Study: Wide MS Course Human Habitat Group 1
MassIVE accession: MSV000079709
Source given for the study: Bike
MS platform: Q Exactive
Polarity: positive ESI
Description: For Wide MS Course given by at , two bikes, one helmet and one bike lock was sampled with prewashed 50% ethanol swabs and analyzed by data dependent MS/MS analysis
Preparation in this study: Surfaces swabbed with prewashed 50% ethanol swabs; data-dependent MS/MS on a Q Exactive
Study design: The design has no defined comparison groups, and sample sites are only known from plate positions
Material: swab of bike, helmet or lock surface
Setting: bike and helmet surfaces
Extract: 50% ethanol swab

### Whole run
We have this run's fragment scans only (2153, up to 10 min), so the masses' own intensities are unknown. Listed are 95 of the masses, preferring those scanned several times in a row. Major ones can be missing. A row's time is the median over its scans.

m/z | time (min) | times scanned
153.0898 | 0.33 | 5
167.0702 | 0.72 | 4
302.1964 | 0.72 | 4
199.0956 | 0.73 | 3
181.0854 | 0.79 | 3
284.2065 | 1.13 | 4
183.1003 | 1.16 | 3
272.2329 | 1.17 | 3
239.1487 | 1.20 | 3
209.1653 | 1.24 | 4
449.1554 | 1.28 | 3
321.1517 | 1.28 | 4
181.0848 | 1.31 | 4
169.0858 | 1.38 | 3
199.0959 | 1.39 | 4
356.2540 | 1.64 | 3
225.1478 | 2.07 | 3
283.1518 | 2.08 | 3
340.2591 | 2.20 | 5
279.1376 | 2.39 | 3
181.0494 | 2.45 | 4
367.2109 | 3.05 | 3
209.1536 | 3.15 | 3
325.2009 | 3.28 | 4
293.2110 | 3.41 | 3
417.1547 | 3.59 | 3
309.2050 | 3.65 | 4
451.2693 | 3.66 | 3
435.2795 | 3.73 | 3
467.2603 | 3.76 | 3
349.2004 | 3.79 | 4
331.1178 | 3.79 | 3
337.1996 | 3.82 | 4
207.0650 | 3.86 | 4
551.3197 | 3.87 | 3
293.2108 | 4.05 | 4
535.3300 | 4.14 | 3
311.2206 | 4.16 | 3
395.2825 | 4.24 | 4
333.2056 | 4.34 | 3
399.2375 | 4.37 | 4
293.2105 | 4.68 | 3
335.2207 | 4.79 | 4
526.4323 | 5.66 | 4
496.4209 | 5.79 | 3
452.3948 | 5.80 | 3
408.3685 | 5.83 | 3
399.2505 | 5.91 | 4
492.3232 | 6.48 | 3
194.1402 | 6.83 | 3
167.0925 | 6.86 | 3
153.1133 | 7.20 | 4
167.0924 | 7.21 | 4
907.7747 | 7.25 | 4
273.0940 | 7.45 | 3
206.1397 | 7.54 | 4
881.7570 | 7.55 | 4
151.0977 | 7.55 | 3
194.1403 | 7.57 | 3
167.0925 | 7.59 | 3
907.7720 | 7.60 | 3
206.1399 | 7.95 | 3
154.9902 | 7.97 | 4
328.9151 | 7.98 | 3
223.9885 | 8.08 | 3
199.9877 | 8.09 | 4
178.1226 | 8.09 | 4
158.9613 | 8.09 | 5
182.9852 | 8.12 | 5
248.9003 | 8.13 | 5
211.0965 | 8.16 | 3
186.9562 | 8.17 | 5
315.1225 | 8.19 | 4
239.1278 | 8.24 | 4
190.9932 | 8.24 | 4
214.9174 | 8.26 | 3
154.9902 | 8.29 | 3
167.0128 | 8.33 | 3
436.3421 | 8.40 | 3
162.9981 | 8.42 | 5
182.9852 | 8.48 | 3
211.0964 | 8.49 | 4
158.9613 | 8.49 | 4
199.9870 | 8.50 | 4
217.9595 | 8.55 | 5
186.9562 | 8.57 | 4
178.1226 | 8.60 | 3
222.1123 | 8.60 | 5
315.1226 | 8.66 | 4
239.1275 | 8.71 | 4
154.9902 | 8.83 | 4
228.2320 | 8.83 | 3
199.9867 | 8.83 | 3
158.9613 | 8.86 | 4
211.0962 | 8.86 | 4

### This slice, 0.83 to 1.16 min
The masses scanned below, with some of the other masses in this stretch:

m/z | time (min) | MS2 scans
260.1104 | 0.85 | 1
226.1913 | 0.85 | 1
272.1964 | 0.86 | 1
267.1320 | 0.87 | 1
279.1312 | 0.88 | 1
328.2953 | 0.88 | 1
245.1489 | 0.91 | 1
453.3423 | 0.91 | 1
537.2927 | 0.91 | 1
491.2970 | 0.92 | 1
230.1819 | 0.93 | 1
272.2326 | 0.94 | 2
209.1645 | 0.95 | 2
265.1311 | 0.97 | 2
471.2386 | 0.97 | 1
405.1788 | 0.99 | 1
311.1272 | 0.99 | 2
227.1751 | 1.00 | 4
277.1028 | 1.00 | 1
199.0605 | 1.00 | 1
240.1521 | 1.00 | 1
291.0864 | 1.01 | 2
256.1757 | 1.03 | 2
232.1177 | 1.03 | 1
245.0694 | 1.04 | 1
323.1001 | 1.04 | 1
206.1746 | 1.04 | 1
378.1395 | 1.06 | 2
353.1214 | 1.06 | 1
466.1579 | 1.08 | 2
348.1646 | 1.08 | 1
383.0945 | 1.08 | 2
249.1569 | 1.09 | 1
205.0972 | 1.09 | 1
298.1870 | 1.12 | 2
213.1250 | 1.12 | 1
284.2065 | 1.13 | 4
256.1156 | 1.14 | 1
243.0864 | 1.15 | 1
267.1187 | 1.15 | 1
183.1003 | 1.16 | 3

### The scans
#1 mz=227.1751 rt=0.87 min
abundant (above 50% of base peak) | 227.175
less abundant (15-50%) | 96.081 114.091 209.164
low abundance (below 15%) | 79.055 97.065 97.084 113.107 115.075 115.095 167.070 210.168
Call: The ion is C12H23N2O2+. Confidence 0.99.
Fragment ions: 79.055 = C6H7+; 96.081 = C6H10N+; 97.065 = C6H9O+; 113.107 = C6H13N2+; 114.091 = C6H12NO+; 115.075 = C6H11O2+; 209.164 = C12H21N2O+ (loss of H2O); 227.175 = C12H23N2O2+ (precursor)

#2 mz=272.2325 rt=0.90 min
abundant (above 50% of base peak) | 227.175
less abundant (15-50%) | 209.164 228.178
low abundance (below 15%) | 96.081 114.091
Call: Neutral losses: C2H7N to 227.175. Tentative formulas, best first: C14H30N3O2+ 0.58. If right, neutral C14H29N3O2, [M+H]+. Assuming C14H30N3O2+: assigned ions: 227.175 C12H23N2O2+, 209.164 C12H21N2O+, 114.091 C6H12NO+, 96.081 C6H10N+.

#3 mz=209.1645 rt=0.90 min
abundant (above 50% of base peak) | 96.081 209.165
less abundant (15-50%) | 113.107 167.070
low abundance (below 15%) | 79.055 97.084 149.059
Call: Tentative composition C12H21N2O+. Confidence 0.81.
Fragment ions: 96.081 = C6H10N+; 113.107 = C6H13N2+ (loss of C6H8O); 209.165 = C12H21N2O+ (precursor)

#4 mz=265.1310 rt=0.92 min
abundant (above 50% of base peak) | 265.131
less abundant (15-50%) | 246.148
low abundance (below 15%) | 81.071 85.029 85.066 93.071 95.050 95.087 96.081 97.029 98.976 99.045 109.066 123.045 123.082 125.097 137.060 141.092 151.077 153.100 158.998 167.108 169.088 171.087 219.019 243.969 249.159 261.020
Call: Tentative composition C12H22KN2O2+. Another ion of the same compound would help confirm this.

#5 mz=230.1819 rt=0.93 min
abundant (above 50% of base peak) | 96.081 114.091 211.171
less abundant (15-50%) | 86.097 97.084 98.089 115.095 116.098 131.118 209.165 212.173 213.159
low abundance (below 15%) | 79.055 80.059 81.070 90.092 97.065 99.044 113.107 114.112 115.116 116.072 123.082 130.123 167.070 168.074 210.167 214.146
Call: No annotation.

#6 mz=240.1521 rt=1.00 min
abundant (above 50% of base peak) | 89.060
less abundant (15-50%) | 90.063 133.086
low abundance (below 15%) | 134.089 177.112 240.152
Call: [M+H]+ of C10H22O6, probably pentaethylene glycol, OCCOCCOCCOCCOCCO. Confidence 0.83. Class: Organooxygen compounds. What was isolated is the M+1 isotope of that ion.

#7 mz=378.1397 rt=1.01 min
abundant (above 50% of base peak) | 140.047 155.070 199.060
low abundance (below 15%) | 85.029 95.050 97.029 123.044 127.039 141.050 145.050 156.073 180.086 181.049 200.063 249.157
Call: Glucosyringic acid, COc1cc(C(=O)O)cc(OC)c1OC1OC(CO)C(O)C(O)C1O or a close isomer (C15H20O10, [M+NH4]+). Confidence 0.94. Class: Tannins.
Candidates for C15H20O10 [M+NH4]+, with the chance of each: Glucosyringic acid, COc1cc(C(=O)O)cc(OC)c1OC1OC(CO)C(O)C(O)C1O (0.40); Benzoic acid + 1O, 2MeO, O-Hex, COc1cc(C(=O)OC2OC(CO)C(O)C(O)C2O)cc(OC)c1O (0.12); something else (0.48)
Fragment ions: 85.029 = C4H5O2+; 95.050 = C6H7O+; 97.029 = C5H5O2+; 123.044 = C7H7O2+; 127.039 = C6H7O3+; 140.047 = C7H8O3+•; 145.050 = C6H9O4+; 155.070 = C8H11O3+; 180.086 = C6H14NO5+; 181.049 = C9H9O4+; 199.060 = C9H11O5+

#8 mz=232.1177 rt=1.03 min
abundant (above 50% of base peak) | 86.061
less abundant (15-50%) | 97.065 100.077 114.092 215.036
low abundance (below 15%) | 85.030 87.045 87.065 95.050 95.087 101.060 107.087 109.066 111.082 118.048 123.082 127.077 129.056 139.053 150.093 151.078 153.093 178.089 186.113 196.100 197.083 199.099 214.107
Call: C10H18NO5+; most likely C10H17NO5 as [M+H]+. No structure assigned. Confidence 0.81.
Fragment ions: 86.061 = C4H8NO+; 95.050 = C6H7O+; 97.065 = C6H9O+; 101.060 = C5H9O2+; 114.092 = C6H12NO+; 186.113 = C9H16NO3+ (loss of CH2O2); 214.107 = C10H16NO4+ (loss of H2O)

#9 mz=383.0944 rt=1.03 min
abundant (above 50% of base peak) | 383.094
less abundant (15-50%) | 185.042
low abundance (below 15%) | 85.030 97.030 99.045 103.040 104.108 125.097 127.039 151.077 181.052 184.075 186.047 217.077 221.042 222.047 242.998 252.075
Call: Comes out with scan 7, and the two masses fit one molecule, C15H20O10, as [M+NH4]+ there and [M+Na]+ here. Going by this scan only: Likely Benzoic acid + 1O, 2MeO, O-Hex, COc1cc(C(=O)OC2OC(CO)C(O)C(O)C2O)cc(OC)c1O or a close isomer (C15H20O10, [M+Na]+). Confidence 0.81. Class: Tannins.
Candidates for C15H20O10 [M+Na]+, with the chance of each: Benzoic acid + 1O, 2MeO, O-Hex, COc1cc(C(=O)OC2OC(CO)C(O)C(O)C2O)cc(OC)c1O (0.13); Glucosyringic acid, COc1cc(C(=O)O)cc(OC)c1OC1OC(CO)C(O)C(O)C1O (0.04); something else (0.83)
Fragment ions: 127.039 = C6H7O3+; 185.042 = C6H10NaO5+; 221.042 = C9H10NaO5+; 383.094 = C15H20NaO10+ (precursor)

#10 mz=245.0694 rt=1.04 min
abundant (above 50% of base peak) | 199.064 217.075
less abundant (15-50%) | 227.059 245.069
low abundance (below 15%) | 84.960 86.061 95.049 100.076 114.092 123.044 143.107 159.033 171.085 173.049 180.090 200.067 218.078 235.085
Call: Reads as metal adduct ion. Confidence 0.85.

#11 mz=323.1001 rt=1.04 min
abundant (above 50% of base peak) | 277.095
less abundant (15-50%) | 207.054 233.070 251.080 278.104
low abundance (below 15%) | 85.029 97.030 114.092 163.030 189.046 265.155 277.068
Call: Reads as metal adduct ion. Confidence 0.51.

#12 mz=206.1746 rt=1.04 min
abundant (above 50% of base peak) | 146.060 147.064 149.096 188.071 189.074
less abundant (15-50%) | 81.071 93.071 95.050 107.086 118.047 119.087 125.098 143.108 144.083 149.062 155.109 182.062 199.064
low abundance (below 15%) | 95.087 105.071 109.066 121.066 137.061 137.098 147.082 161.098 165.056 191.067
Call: Tentative composition C10H24NO3+. Some main peaks are unassigned, so the spectrum may be mixed.

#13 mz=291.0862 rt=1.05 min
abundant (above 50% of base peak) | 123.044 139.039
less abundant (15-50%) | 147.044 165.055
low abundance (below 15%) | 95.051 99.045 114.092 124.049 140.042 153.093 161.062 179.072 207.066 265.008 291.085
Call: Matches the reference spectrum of epicatechin. Formula C15H14O6, ion [M+H]+, structure Oc1cc(O)c2c(c1)OC(c1ccc(O)c(O)c1)C(O)C2. The spectrum does not separate it from 3`,4,4`,5,7-Pentahydroxyflavan (Oc1cc(O)c2c(c1)OC(c1ccc(O)c(O)c1)CC2O). Class: Flavonoids.
Fragment ions: 123.044 = C7H7O2+; 139.039 = C7H7O3+; 147.044 = C9H7O2+; 165.055 = C9H9O3+; 207.066 = C11H11O4+ (loss of C4H4O2); 291.085 = C15H15O6+ (precursor)

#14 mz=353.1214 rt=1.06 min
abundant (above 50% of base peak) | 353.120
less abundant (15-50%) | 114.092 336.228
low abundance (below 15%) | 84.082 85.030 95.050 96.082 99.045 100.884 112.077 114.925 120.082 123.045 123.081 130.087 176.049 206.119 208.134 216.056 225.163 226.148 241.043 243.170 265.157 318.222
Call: By mass alone: 114.092 C6H12NO+.

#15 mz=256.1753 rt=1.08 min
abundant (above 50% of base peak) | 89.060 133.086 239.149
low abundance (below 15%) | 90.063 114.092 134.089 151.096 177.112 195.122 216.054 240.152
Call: [M+NH4]+ of C10H22O6, probably pentaethylene glycol, OCCOCCOCCOCCOCCO. Confidence 0.89. Class: Organooxygen compounds.
Candidates for C10H22O6 [M+NH4]+, with the chance of each: pentaethylene glycol, OCCOCCOCCOCCOCCO (0.89); something else (0.11)
Fragment ions: 89.060 = C4H9O2+; 133.086 = C6H13O3+; 151.096 = C6H15O4+; 177.112 = C8H17O4+; 195.122 = C8H19O5+ (loss of C2H7NO); 239.149 = C10H23O6+ (loss of NH3)

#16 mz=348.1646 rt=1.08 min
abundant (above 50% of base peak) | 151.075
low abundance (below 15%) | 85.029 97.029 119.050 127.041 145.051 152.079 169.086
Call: By mass alone: 85.029 C4H5O2+. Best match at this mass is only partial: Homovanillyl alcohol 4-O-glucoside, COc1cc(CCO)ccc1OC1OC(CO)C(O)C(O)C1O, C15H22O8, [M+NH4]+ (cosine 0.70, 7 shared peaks).

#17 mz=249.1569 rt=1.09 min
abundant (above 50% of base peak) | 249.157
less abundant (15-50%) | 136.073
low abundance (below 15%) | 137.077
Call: The ion is C12H22N2NaO2+. Confidence 1.00.
Fragment ions: 136.073 = C6H11NNaO+; 249.157 = C12H22N2NaO2+ (precursor)

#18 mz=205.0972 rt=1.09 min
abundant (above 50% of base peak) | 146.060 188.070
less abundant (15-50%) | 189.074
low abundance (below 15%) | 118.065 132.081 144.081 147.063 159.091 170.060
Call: Putatively Tryptophan (C11H12N2O2, [M+H]+): NC(Cc1c[nH]c2ccccc12)C(=O)O The spectrum does not separate it from O=C(O)CNCc1c[nH]c2ccccc12. Class: Organoheterocyclic compounds > Indoles and derivatives.
Fragment ions: 118.065 = C8H8N+ (loss of C3H5NO2); 132.081 = C9H10N+ (loss of C2H3NO2); 144.081 = C10H10N+ (loss of CH3NO2); 146.060 = C9H8NO+ (loss of C2H5NO); 159.091 = C10H11N2+ (loss of CH2O2); 170.060 = C11H8NO+ (loss of H2O + NH3); 188.070 = C11H10NO2+ (loss of NH3)

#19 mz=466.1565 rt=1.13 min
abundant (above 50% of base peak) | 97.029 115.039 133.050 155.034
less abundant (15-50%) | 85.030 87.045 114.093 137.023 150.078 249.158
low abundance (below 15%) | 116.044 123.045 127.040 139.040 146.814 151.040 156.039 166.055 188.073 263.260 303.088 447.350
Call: The ion is C18H28NO13+. Confidence 1.00.
Fragment ions: 87.045 = C4H7O2+; 97.029 = C5H5O2+; 115.039 = C5H7O3+; 127.040 = C6H7O3+; 133.050 = C5H9O4+; 137.023 = C7H5O3+; 155.034 = C7H7O4+; 303.088 = C16H15O6+

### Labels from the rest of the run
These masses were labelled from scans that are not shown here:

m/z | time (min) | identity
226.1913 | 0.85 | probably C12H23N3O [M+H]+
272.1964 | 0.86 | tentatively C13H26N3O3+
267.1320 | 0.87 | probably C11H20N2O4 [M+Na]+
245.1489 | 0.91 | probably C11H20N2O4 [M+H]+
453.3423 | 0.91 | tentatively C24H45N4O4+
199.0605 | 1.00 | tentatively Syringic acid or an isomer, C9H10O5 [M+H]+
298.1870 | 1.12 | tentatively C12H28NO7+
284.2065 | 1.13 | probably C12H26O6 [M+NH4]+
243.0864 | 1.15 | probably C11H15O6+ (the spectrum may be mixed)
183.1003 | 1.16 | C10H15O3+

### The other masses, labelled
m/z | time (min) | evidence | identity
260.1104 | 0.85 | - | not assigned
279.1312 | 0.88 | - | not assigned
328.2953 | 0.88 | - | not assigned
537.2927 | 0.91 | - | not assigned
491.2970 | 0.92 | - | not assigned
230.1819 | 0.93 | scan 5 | not assigned
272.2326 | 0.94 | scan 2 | not assigned
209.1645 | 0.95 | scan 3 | tentatively C12H21N2O+
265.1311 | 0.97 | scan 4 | tentatively C12H22KN2O2+
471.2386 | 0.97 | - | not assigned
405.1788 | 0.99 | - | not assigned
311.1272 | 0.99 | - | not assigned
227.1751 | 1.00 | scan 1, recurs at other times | C12H23N2O2+ (perhaps background, or a peak's tail)
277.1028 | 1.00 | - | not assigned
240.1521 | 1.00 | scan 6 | perhaps an isotope peak of C10H23O6+
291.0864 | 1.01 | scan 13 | putatively epicatechin or an isomer, C15H14O6 [M+H]+
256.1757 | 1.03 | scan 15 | likely pentaethylene glycol, C10H22O6 [M+NH4]+, usually a lab contaminant
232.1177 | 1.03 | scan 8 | probably C10H17NO5 [M+H]+
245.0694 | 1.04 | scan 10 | probably a metal adduct ion
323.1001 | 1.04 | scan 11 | probably a metal adduct ion
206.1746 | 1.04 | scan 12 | tentatively C10H24NO3+ (the spectrum may be mixed)
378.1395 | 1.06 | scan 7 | Glucosyringic acid or an isomer, C15H20O10 [M+NH4]+
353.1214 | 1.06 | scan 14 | not assigned
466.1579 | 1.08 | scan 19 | C18H28NO13+
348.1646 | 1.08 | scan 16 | not assigned
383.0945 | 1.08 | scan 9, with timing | likely Benzoic acid + 1O, 2MeO, O-Hex or an isomer, C15H20O10 [M+Na]+, though it may just be [M+Na]+ of the molecule that gives 378.1395 (Glucosyringic acid or an isomer)
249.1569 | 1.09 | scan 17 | C12H22N2NaO2+
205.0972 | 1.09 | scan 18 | putatively Tryptophan or an isomer, C11H12N2O2 [M+H]+
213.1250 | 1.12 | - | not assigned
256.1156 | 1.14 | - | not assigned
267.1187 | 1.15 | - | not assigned